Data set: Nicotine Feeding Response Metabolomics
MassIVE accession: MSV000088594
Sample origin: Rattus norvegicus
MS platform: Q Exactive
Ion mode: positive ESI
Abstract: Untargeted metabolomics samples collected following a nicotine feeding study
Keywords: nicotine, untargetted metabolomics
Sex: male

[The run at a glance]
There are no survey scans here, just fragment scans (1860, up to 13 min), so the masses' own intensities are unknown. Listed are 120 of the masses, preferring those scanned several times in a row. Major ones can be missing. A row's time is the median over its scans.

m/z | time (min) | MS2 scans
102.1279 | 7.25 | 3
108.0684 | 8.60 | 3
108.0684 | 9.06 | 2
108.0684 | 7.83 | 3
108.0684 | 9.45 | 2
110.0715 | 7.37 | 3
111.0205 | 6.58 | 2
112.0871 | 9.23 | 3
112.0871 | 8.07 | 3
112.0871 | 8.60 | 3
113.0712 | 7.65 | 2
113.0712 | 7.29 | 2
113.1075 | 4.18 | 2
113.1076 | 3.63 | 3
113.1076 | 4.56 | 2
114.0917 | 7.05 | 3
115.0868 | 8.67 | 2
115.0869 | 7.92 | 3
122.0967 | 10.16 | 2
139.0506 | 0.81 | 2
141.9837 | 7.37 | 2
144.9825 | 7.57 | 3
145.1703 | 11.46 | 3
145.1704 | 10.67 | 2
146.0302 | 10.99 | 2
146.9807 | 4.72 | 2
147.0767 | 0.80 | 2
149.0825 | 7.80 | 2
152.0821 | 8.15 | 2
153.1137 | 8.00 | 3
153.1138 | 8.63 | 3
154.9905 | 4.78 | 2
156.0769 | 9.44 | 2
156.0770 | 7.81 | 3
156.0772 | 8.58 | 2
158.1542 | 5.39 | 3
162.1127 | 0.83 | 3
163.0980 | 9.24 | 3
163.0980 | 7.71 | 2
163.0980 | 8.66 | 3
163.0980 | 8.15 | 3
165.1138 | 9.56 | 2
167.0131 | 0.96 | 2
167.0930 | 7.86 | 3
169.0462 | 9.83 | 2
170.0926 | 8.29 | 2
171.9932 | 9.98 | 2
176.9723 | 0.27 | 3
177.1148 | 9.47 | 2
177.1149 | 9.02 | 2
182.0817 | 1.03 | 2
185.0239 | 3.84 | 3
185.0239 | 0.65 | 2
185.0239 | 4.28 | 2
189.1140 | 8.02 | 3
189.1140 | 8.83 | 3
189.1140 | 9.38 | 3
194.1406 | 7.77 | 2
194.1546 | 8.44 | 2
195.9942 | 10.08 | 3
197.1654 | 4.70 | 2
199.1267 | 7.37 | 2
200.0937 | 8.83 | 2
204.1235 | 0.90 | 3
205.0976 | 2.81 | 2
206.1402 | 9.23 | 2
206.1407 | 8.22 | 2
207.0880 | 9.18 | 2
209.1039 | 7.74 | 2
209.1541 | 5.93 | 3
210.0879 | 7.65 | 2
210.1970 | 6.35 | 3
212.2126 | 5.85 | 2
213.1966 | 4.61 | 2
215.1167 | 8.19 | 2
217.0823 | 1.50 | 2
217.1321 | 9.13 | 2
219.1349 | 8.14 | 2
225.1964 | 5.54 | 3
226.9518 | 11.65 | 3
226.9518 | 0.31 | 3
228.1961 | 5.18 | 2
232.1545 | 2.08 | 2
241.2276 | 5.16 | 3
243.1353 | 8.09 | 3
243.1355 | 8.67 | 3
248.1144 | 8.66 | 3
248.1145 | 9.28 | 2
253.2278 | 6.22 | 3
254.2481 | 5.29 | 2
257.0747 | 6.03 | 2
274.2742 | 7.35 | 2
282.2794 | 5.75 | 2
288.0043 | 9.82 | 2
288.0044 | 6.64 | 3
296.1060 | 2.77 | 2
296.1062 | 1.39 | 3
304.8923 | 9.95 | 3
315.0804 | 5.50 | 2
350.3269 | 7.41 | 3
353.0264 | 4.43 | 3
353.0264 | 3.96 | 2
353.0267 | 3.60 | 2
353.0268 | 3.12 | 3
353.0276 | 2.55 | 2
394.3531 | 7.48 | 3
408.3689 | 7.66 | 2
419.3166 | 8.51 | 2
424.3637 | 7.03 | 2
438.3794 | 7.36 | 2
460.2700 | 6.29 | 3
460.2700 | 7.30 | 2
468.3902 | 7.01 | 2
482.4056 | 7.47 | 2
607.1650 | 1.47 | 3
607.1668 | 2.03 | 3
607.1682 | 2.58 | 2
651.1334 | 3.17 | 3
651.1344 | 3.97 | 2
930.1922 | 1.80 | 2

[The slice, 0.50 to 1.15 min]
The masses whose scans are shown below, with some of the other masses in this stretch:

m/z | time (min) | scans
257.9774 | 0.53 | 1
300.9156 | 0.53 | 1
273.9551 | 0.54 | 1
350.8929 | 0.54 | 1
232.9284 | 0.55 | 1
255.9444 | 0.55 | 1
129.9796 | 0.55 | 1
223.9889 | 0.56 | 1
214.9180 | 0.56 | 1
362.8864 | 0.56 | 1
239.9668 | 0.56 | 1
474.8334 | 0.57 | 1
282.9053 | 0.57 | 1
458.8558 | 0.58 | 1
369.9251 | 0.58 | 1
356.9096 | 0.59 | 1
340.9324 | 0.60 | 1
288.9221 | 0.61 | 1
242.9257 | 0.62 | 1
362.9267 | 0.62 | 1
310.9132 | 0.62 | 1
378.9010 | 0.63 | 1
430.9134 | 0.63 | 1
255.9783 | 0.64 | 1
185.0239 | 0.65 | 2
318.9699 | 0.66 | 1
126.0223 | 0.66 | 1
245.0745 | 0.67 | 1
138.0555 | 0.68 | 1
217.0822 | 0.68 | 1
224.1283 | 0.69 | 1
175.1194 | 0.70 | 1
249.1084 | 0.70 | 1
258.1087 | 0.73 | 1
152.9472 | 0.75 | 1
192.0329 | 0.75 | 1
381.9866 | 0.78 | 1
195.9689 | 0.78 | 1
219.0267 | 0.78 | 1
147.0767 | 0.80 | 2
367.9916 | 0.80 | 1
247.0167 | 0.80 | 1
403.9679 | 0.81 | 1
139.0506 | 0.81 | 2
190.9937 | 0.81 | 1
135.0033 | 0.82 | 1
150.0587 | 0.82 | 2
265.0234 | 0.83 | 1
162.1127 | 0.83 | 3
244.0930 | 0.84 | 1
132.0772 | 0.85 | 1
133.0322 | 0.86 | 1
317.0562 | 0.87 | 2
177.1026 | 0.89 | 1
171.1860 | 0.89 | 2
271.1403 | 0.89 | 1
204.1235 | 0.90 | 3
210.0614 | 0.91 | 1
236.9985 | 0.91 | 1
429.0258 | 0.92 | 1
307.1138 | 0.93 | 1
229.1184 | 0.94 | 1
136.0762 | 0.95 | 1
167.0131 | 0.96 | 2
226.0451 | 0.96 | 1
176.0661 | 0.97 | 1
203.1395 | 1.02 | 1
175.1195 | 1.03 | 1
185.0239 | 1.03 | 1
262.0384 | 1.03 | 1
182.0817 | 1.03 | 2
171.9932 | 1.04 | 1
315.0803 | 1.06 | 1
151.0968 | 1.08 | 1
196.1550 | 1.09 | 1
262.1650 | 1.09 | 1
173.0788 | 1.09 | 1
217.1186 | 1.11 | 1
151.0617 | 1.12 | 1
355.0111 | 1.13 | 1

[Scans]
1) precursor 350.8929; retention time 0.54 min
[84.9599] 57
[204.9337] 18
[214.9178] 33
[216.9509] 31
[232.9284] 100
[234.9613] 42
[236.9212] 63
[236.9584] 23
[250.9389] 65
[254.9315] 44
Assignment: Likely inorganic or metal-containing ion. Estimated probability 0.80.

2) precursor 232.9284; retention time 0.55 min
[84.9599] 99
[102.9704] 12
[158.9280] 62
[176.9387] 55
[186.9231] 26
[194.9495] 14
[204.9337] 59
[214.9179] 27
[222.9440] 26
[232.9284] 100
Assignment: Likely inorganic or metal-containing ion. Estimated probability 0.80.

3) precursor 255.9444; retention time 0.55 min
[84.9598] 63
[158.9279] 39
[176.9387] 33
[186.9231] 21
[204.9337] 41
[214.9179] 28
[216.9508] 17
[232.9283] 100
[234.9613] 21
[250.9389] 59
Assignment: Likely inorganic or metal-containing ion. Estimated probability 0.80.

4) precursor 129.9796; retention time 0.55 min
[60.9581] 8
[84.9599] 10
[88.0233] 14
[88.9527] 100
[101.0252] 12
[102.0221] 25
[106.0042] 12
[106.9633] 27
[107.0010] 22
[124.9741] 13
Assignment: Probably not a sample metabolite as such: nickel adduct ion, NiC3H6NO+. Estimated probability 0.81.

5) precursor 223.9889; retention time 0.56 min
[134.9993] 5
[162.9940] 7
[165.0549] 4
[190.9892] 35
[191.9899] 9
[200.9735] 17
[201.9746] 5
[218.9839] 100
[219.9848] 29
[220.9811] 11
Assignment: Likely metal adduct ion. Estimated probability 0.58.

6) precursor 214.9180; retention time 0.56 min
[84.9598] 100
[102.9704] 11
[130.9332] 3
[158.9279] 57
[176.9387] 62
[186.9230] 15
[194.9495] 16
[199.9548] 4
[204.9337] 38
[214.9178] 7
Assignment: Likely inorganic or metal-containing ion. Estimated probability 0.80.

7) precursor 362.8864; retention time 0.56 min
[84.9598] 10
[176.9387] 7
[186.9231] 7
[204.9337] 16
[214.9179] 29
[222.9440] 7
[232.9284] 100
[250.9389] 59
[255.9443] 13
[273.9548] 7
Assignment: Likely inorganic or metal-containing ion. Estimated probability 0.80.

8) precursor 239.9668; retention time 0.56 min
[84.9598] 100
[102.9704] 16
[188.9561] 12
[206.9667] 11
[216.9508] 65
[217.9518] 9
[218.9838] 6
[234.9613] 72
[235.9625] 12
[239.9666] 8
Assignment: Likely inorganic or metal-containing ion. Estimated probability 0.80.

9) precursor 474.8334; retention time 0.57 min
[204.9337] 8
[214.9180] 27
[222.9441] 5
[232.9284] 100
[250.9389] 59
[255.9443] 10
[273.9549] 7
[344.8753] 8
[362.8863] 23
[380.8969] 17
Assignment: Likely inorganic or metal-containing ion. Estimated probability 0.80.

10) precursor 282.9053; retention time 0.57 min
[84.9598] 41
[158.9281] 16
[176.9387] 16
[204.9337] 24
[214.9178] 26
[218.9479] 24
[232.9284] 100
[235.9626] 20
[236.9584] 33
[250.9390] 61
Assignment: Likely inorganic or metal-containing ion. Estimated probability 0.80.

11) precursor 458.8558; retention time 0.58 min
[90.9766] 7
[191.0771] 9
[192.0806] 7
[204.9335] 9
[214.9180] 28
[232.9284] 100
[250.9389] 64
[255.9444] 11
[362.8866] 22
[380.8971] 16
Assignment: Likely inorganic or metal-containing ion. Estimated probability 0.80.

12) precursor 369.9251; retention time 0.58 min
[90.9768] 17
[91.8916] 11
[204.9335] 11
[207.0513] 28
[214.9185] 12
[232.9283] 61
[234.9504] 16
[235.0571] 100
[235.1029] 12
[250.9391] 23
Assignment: Likely inorganic or metal-containing ion. Estimated probability 0.80.

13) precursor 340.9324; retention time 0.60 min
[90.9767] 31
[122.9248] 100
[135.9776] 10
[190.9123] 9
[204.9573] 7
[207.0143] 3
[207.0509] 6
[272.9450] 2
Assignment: Likely inorganic or metal-containing ion. Estimated probability 0.80.

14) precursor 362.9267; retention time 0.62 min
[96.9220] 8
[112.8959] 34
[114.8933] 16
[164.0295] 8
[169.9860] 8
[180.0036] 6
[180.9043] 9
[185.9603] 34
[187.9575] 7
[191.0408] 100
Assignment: Likely salt cluster ion. Estimated probability 0.80.

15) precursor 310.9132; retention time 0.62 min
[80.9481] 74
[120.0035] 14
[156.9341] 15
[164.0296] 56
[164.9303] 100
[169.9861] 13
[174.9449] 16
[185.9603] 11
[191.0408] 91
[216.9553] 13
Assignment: Likely inorganic or metal-containing ion. A better scan would help confirm this. Estimated probability 0.78.

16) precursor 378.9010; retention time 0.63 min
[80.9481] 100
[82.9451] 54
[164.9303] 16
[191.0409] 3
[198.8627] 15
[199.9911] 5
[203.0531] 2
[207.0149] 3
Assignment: Likely inorganic or metal-containing ion. Estimated probability 0.80.

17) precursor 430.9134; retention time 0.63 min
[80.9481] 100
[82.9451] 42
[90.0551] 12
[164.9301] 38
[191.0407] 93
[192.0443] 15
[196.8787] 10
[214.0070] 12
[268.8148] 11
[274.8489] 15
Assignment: Likely salt cluster ion. Estimated probability 0.80.

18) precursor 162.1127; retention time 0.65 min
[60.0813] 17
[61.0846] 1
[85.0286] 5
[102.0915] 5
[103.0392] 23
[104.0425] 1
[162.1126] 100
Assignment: The ion is C7H16NO3+. Estimated probability 1.00.
Peaks: 60.0813: C3H10N+ | 85.0286: C4H5O2+ | 102.0915: C5H12NO+ (loss of C2H4O2) | 103.0392: C4H7O3+ (loss of C3H9N) | 162.1126: C7H16NO3+ (precursor)

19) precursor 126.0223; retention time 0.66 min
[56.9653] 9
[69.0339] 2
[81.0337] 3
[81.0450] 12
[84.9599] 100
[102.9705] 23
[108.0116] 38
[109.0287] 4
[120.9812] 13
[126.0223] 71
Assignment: The ion is C2H8NO3S+. Some main peaks are unassigned, so the spectrum may be mixed.

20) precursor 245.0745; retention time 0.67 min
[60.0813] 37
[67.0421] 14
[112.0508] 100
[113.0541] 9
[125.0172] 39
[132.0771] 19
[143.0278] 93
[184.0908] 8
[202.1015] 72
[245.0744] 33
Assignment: The ion is C7H14N2NaO6+. Another ion of the same compound would help confirm this. Some main peaks are unassigned, so the spectrum may be mixed.

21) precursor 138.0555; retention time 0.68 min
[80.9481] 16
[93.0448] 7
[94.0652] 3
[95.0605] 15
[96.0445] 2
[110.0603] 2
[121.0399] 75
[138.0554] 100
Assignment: Ion formula probably C7H8NO2+. Some main peaks are unassigned, so the spectrum may be mixed.

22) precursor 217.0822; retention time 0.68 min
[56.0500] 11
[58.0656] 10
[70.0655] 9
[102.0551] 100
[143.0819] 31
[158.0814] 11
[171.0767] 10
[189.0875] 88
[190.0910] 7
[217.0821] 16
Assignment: Likely formula C8H12N2O5 ([M+H]+, ion C8H13N2O5+). Estimated probability 0.82.
Structure candidates, most likely first: Ethylenediaminetriacetic acid, O=C(O)CNCCN(CC(=O)O)CC(=O)O as [M+H-H2O]+: 0.06 | 2-[4-(carboxymethyl)-3-oxopiperazin-1-yl]acetic acid, O=C(O)CN1CCN(CC(=O)O)C(=O)C1 as [M+H]+: 0.04 | something else: 0.90
Peaks: 56.0500: C3H6N+ | 58.0656: C3H8N+ | 70.0655: C4H8N+ | 102.0551: C4H8NO2+ | 143.0819: C6H11N2O2+ (loss of C2H2O3) | 158.0814: C7H12NO3+ (loss of CHNO2) | 171.0767: C7H11N2O3+ (loss of CH2O2) | 189.0875: C7H13N2O4+ (loss of CO) | 217.0821: C8H13N2O5+ (precursor)

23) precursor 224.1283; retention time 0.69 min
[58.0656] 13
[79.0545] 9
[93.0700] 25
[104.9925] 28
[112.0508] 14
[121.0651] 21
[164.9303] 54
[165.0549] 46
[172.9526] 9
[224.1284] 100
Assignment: Ion formula probably C12H18NO3+. Estimated probability 0.53.
Peaks: 58.0656: C3H8N+ | 79.0545: C6H7+ | 93.0700: C7H9+ | 121.0651: C8H9O+ | 165.0549: C9H9O3+ (loss of C3H9N) | 224.1284: C12H18NO3+ (precursor)

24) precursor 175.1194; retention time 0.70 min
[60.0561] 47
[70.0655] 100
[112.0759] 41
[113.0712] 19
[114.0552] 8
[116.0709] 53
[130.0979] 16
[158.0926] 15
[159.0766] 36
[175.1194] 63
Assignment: Tentative: Arginine (C6H14N4O2, [M+H]+), C(CCNC(=N)N)C(N)C(=O)O, or a close isomer.
Peaks: 70.0655: C4H8N+ | 113.0712: C5H9N2O+ (loss of CH6N2O) | 116.0709: C5H10NO2+ (loss of CH5N3) | 130.0979: C5H12N3O+ (loss of CH3NO) | 158.0926: C6H12N3O2+ (loss of NH3) | 175.1194: C6H15N4O2+ (precursor)

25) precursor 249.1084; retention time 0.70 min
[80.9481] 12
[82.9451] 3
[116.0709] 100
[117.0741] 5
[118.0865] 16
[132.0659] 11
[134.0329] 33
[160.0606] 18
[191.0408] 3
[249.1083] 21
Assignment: Likely formula C9H16N2O6 ([M+H]+, ion C9H17N2O6+). Estimated probability 0.94. Likely class: Carboxylic acids and derivatives.
Structure candidates for C9H16N2O6 [M+H]+, most likely first: 2-[2-[bis(carboxymethyl)amino]ethyl-methylamino]acetic acid, CN(CCN(CC(=O)O)CC(=O)O)CC(=O)O: 0.44 | something else: 0.56
Peaks: 116.0709: C5H10NO2+ | 118.0865: C5H12NO2+ | 132.0659: C5H10NO3+ | 160.0606: C6H10NO4+ (loss of C3H7NO2) | 249.1083: C9H17N2O6+ (precursor)

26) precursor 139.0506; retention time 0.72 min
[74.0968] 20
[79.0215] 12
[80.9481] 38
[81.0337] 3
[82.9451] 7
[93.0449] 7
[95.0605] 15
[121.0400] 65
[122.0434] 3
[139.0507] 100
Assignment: Likely Urocanic acid, O=C(O)C=Cc1cnc[nH]1 (C6H6N2O2, [M+H]+). Estimated probability 0.84.
Structure candidates for C6H6N2O2 [M+H]+, most likely first: Urocanic acid, O=C(O)C=Cc1cnc[nH]1: 0.84 | something else: 0.16
Peaks: 81.0337: C5H5O+ (loss of CH2N2O) | 93.0449: C5H5N2+ (loss of CH2O2) | 95.0605: C5H7N2+ (loss of CO2) | 121.0400: C6H5N2O+ (loss of H2O) | 139.0507: C6H7N2O2+ (precursor)

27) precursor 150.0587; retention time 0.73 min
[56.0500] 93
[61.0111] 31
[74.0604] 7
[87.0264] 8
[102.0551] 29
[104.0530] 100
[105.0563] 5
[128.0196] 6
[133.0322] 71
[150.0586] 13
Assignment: C5H11NO2S, seen as [M+H]+. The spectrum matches Methionine, CSCCC(N)C(=O)O (MSI level 2). (Carboxylic acids and derivatives).
Peaks: 56.0500: C3H6N+ (loss of C2H6O2S) | 61.0111: C2H5S+ (loss of C3H7NO2) | 74.0604: C3H8NO+ (loss of C2H4OS) | 87.0264: C4H7S+ (loss of CH5NO2) | 102.0551: C4H8NO2+ (loss of CH4S) | 104.0530: C4H10NS+ (loss of CH2O2) | 133.0322: C5H9O2S+ (loss of NH3) | 150.0586: C5H12NO2S+ (precursor)

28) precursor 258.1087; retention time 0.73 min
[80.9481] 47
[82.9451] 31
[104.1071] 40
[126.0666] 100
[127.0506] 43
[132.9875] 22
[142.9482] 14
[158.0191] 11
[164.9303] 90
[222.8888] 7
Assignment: Ion formula probably C10H16N3O5+.

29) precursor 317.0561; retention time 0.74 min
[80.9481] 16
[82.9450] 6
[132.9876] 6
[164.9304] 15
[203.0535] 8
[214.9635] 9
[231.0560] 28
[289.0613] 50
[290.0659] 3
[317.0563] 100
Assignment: Mass differences fit CO to 289.0613, C3H2O3 to 231.0560. Formula: undetermined. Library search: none.

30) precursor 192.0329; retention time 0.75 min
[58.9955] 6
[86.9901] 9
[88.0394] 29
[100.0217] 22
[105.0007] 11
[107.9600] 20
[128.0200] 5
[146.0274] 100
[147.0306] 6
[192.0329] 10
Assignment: Likely formula C6H9NO4S ([M+H]+, ion C6H10NO4S+). Estimated probability 0.96.
Structure candidates for C6H9NO4S [M+H]+, most likely first: 2-methyl-1,3-thiazolidine-2,4-dicarboxylic acid, CC1(C(=O)O)NC(C(=O)O)CS1: 0.50 | 2-(carboxymethyl)-1,3-thiazolidine-4-carboxylic acid, O=C(O)CC1NC(C(=O)O)CS1: 0.08 | 2-methyl-1,3-thiazolidine-2,5-dicarboxylic acid, CC1(C(=O)O)NCC(C(=O)O)S1: 0.05 | thiomorpholine-3,5-dicarboxylic acid, O=C(O)C1CSCC(C(=O)O)N1: 0.04 | something else: 0.33
Peaks: 58.9955: C2H3S+ | 86.9901: C3H3OS+ | 88.0394: C3H6NO2+ | 100.0217: C4H6NS+ (loss of C2H4O4) | 105.0007: C3H5O2S+ (loss of C3H5NO2) | 146.0274: C5H8NO2S+ (loss of CH2O2) | 192.0329: C6H10NO4S+ (precursor)

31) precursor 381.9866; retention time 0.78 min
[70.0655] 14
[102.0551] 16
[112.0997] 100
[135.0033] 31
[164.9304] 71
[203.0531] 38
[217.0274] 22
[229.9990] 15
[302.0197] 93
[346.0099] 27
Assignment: Mass differences fit HCl to 346.0099, HPO3 to 302.0197. By mass alone: 102.0551 C4H8NO2+, 70.0655 C4H8N+. Formula: undetermined. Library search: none.

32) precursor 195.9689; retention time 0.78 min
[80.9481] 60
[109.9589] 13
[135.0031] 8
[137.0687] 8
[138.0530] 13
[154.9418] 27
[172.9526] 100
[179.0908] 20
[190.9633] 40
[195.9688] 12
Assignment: Likely inorganic or metal-containing ion. Estimated probability 0.80.

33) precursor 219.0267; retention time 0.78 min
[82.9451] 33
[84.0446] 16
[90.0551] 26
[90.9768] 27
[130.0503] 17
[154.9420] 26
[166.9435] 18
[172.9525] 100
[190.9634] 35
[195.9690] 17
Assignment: Likely inorganic or metal-containing ion. Estimated probability 0.80.

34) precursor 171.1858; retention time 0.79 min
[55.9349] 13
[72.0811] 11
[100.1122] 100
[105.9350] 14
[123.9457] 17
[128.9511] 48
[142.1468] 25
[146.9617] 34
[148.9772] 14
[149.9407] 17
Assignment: Likely formula C10H22N2 ([M+H]+, ion C10H23N2+).

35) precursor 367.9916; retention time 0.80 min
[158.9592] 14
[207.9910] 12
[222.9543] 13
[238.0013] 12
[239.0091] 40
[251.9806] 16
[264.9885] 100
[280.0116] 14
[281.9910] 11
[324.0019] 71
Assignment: Likely metal adduct ion. Estimated probability 0.78.

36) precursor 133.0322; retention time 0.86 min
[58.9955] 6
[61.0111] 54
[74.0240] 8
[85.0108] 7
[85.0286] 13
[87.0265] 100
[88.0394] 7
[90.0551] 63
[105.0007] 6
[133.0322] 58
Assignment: Elutes with scan 27, and together they fit one molecule, C5H11NO2S, as [M+H]+ there and [M+H-NH3]+ here. That would make the ion C5H9O2S+.
Peaks: 58.9955: C2H3S+ (loss of C3H6O2) | 61.0111: C2H5S+ (loss of C3H4O2) | 85.0108: C4H5S+ (loss of CH4O2) | 85.0286: C4H5O2+ (loss of CH4S) | 87.0265: C4H7S+ (loss of CH2O2) | 105.0007: C3H5O2S+ (loss of C2H4) | 133.0322: C5H9O2S+ (precursor)

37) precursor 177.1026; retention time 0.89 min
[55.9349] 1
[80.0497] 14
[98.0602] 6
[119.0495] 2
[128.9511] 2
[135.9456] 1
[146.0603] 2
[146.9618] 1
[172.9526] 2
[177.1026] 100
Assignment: Level 3: C10H12N2O | [M+H]+ | cotinine or isomer | CN1C(=O)CCC1c1cccnc1. Belongs to Organoheterocyclic compounds / Pyridines and derivatives.
Peaks: 80.0497: C5H6N+ (loss of C5H7NO) | 98.0602: C5H8NO+ (loss of C5H5N) | 146.0603: C9H8NO+ (loss of CH5N) | 177.1026: C10H13N2O+ (precursor)

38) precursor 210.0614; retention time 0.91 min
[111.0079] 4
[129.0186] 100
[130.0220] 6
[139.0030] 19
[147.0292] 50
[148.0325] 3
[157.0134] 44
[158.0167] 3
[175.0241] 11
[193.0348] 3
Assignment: [M+NH4]+ of Citric acid (C6H8O7); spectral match. O=C(O)CC(O)(CC(=O)O)C(=O)O.
Peaks: 111.0079: C5H3O3+ | 129.0186: C5H5O4+ | 147.0292: C5H7O5+ (loss of CH5NO2) | 157.0134: C6H5O5+ (loss of 2 H2O + NH3) | 175.0241: C6H7O6+ (loss of H2O + NH3) | 193.0348: C6H9O7+ (loss of NH3)

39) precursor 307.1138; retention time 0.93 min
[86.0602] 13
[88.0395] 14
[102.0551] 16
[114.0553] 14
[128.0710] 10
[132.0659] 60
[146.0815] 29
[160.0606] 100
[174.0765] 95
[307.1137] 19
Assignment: Likely formula C11H18N2O8 ([M+H]+, ion C11H19N2O8+). Estimated probability 0.99. Likely class: Carboxylic acids and derivatives.
Structure candidates for C11H18N2O8 [M+H]+, most likely first: CC(C(=O)O)N(CCN(CC(=O)O)CC(=O)O)CC(=O)O: 0.14 | COC(=O)CN(CCN(CC(=O)O)CC(=O)O)CC(=O)O (in silico): 0.04 | CC(CN(CC(=O)O)CC(=O)O)N(CC(=O)O)CC(=O)O: 0.03 | something else: 0.79
Peaks: 86.0602: C4H8NO+ | 88.0395: C3H6NO2+ | 102.0551: C4H8NO2+ | 114.0553: C5H8NO2+ | 128.0710: C6H10NO2+ | 132.0659: C5H10NO3+ | 146.0815: C6H12NO3+ | 160.0606: C6H10NO4+ | 174.0765: C7H12NO4+ | 307.1137: C11H19N2O8+ (precursor)

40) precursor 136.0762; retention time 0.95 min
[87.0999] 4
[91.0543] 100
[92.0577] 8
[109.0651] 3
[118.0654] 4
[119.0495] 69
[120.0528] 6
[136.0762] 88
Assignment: The ion is C8H10NO+. May be an in-source fragment. Estimated probability 1.00.
Peaks: 91.0543: C7H7+ (loss of CH3NO) | 119.0495: C8H7O+ (loss of NH3) | 136.0762: C8H10NO+ (precursor)

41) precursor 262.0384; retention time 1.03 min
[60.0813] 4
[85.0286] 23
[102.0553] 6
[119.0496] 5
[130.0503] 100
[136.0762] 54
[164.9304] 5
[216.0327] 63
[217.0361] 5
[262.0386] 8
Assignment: Likely formula C9H11NO6S ([M+H]+, ion C9H12NO6S+). Estimated probability 0.96. Likely class: Carboxylic acids and derivatives.
Structure candidates for C9H11NO6S [M+H]+, most likely first: tyrosine O-sulfate, NC(Cc1ccc(OS(=O)(=O)O)cc1)C(=O)O: 0.49 | N-sulfotyrosine, O=C(O)C(Cc1ccc(O)cc1)NS(=O)(=O)O: 0.12 | something else: 0.39
Peaks: 85.0286: C4H5O2+ | 102.0553: C4H8NO2+ | 119.0496: C8H7O+ | 130.0503: C5H8NO3+ | 136.0762: C8H10NO+ | 216.0327: C8H10NO4S+ (loss of CH2O2) | 262.0386: C9H12NO6S+ (precursor)

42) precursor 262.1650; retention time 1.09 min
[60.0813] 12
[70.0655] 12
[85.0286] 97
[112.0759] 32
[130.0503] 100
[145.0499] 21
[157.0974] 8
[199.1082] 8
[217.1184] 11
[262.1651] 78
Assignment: acylcarnitine; CAR 5:0;O; C12H23NO5; [M+H]+.
Peaks: 60.0813: C3H10N+ | 70.0655: C4H8N+ | 85.0286: C4H5O2+ | 112.0759: C6H10NO+ | 130.0503: C5H8NO3+ | 145.0499: C6H9O4+ | 262.1651: C12H24NO5+ (precursor)

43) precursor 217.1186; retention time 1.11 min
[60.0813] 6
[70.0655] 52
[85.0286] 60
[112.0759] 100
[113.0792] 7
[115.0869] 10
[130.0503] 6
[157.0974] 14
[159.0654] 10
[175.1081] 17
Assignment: [M+H]+ of 2,5-Bis(acetylamino)pentanoic acid (C9H16N2O4); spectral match. CC(=O)NCCCC(NC(C)=O)C(=O)O Isomers are not excluded. Compound class: Carboxylic acids and derivatives.
Peaks: 60.0813: C3H10N+ | 70.0655: C4H8N+ | 85.0286: C4H5O2+ | 112.0759: C6H10NO+ | 115.0869: C5H11N2O+ | 157.0974: C7H13N2O2+ (loss of C2H4O2) | 159.0654: C7H11O4+ (loss of C2H6N2) | 175.1081: C7H15N2O3+ (loss of C2H2O)

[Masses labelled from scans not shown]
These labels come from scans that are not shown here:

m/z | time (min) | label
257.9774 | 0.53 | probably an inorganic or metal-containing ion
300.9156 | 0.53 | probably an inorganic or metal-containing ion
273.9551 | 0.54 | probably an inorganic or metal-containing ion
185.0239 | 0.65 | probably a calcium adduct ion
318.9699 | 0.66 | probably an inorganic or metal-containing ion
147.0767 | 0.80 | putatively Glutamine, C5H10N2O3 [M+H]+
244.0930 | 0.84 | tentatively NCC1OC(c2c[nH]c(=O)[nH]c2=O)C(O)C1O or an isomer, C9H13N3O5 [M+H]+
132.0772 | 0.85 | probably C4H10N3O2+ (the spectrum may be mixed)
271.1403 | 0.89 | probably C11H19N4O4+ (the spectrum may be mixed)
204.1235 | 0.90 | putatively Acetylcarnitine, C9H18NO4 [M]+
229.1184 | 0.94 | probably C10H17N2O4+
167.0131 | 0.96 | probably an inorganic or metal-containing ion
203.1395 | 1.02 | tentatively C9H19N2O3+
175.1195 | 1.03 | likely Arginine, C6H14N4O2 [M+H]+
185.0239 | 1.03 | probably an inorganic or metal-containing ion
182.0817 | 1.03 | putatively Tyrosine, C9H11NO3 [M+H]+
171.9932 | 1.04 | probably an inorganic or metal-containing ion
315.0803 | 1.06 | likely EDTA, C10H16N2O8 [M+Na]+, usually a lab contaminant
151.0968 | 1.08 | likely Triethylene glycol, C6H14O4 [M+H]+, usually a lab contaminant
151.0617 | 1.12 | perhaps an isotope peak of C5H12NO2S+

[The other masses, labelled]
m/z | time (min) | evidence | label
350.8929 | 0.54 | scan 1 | probably an inorganic or metal-containing ion
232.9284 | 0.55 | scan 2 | probably an inorganic or metal-containing ion
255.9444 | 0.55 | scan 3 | probably an inorganic or metal-containing ion
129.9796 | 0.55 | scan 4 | probably a nickel adduct ion
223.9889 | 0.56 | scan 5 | probably a metal adduct ion
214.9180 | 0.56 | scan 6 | probably an inorganic or metal-containing ion
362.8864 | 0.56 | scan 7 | probably an inorganic or metal-containing ion
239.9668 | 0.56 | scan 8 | probably an inorganic or metal-containing ion
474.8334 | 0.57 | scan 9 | probably an inorganic or metal-containing ion
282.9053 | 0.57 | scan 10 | probably an inorganic or metal-containing ion
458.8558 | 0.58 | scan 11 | probably an inorganic or metal-containing ion
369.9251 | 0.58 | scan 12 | probably an inorganic or metal-containing ion
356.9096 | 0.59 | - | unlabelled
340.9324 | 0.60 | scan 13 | probably an inorganic or metal-containing ion
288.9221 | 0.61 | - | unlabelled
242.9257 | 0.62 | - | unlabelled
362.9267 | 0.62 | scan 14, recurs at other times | probably a salt cluster ion (perhaps background, or a peak's tail)
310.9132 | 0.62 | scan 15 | probably an inorganic or metal-containing ion
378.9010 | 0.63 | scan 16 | probably an inorganic or metal-containing ion
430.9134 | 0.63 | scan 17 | probably a salt cluster ion
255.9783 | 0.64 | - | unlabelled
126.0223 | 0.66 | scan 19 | probably C2H8NO3S+ (the spectrum may be mixed)
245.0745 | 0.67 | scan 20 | probably C7H14N2NaO6+ (the spectrum may be mixed)
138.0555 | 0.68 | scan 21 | tentatively C7H8NO2+ (the spectrum may be mixed)
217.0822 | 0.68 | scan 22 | probably C8H12N2O5 [M+H]+
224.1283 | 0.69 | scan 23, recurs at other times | tentatively C12H18NO3+ (perhaps background, or a peak's tail)
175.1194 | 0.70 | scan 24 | tentatively Arginine or an isomer, C6H14N4O2 [M+H]+
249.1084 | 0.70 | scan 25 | probably C9H16N2O6 [M+H]+
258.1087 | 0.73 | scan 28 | tentatively C10H16N3O5+
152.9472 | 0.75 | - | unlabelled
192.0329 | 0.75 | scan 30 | probably C6H9NO4S [M+H]+
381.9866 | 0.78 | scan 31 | unlabelled
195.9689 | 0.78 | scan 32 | probably an inorganic or metal-containing ion
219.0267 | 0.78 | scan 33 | probably an inorganic or metal-containing ion
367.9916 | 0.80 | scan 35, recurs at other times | probably a metal adduct ion (perhaps background, or a peak's tail)
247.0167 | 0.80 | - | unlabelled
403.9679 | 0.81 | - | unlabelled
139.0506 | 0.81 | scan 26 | likely Urocanic acid, C6H6N2O2 [M+H]+
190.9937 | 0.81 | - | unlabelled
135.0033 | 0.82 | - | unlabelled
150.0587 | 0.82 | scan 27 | putatively Methionine, C5H11NO2S [M+H]+
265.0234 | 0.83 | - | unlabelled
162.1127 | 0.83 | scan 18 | C7H16NO3+
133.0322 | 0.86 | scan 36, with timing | probably [M+H-NH3]+ of the molecule that gives 150.0587 (putatively Methionine)
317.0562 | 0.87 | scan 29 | unlabelled
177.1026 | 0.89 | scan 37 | tentatively cotinine or an isomer, C10H12N2O [M+H]+
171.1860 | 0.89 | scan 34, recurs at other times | probably C10H22N2 [M+H]+ (perhaps background, or a peak's tail)
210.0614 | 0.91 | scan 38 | putatively Citric acid, C6H8O7 [M+NH4]+
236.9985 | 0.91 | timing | probably [M+2Na-H]+ of the molecule that gives 210.0614 (putatively Citric acid)
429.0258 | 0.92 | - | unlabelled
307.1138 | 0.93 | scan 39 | probably C11H18N2O8 [M+H]+
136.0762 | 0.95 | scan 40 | C8H10NO+
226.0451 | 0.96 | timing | probably [M+2Na-H]+ of the molecule that gives 182.0817 (putatively Tyrosine)
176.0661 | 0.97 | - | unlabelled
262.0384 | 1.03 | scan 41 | probably C9H11NO6S [M+H]+
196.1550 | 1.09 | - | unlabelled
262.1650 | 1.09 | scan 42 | CAR 5:0;O, C12H23NO5 [M+H]+
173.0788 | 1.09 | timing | probably [M+Na]+ of the molecule that gives 151.0968 (likely Triethylene glycol), usually a lab contaminant
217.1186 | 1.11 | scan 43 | putatively 2,5-Bis(acetylamino)pentanoic acid, C9H16N2O4 [M+H]+
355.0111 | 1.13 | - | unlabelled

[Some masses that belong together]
- At 0.82 min, 2 masses probably come from one molecule, putatively Methionine (C5H11NO2S): 150.0587 [M+H]+ and 133.0322 [M+H-NH3]+.
- At 0.91 min, 2 masses probably come from one molecule, putatively Citric acid (C6H8O7): 210.0614 [M+NH4]+ and 236.9985 [M+2Na-H]+.
- At 1.03 min, 2 masses probably come from one molecule, putatively Tyrosine (C9H11NO3): 182.0817 [M+H]+ and 226.0451 [M+2Na-H]+.
- At 1.08 min, 2 masses probably come from one molecule, likely Triethylene glycol (C6H14O4), usually a lab contaminant: 151.0968 [M+H]+ and 173.0788 [M+Na]+.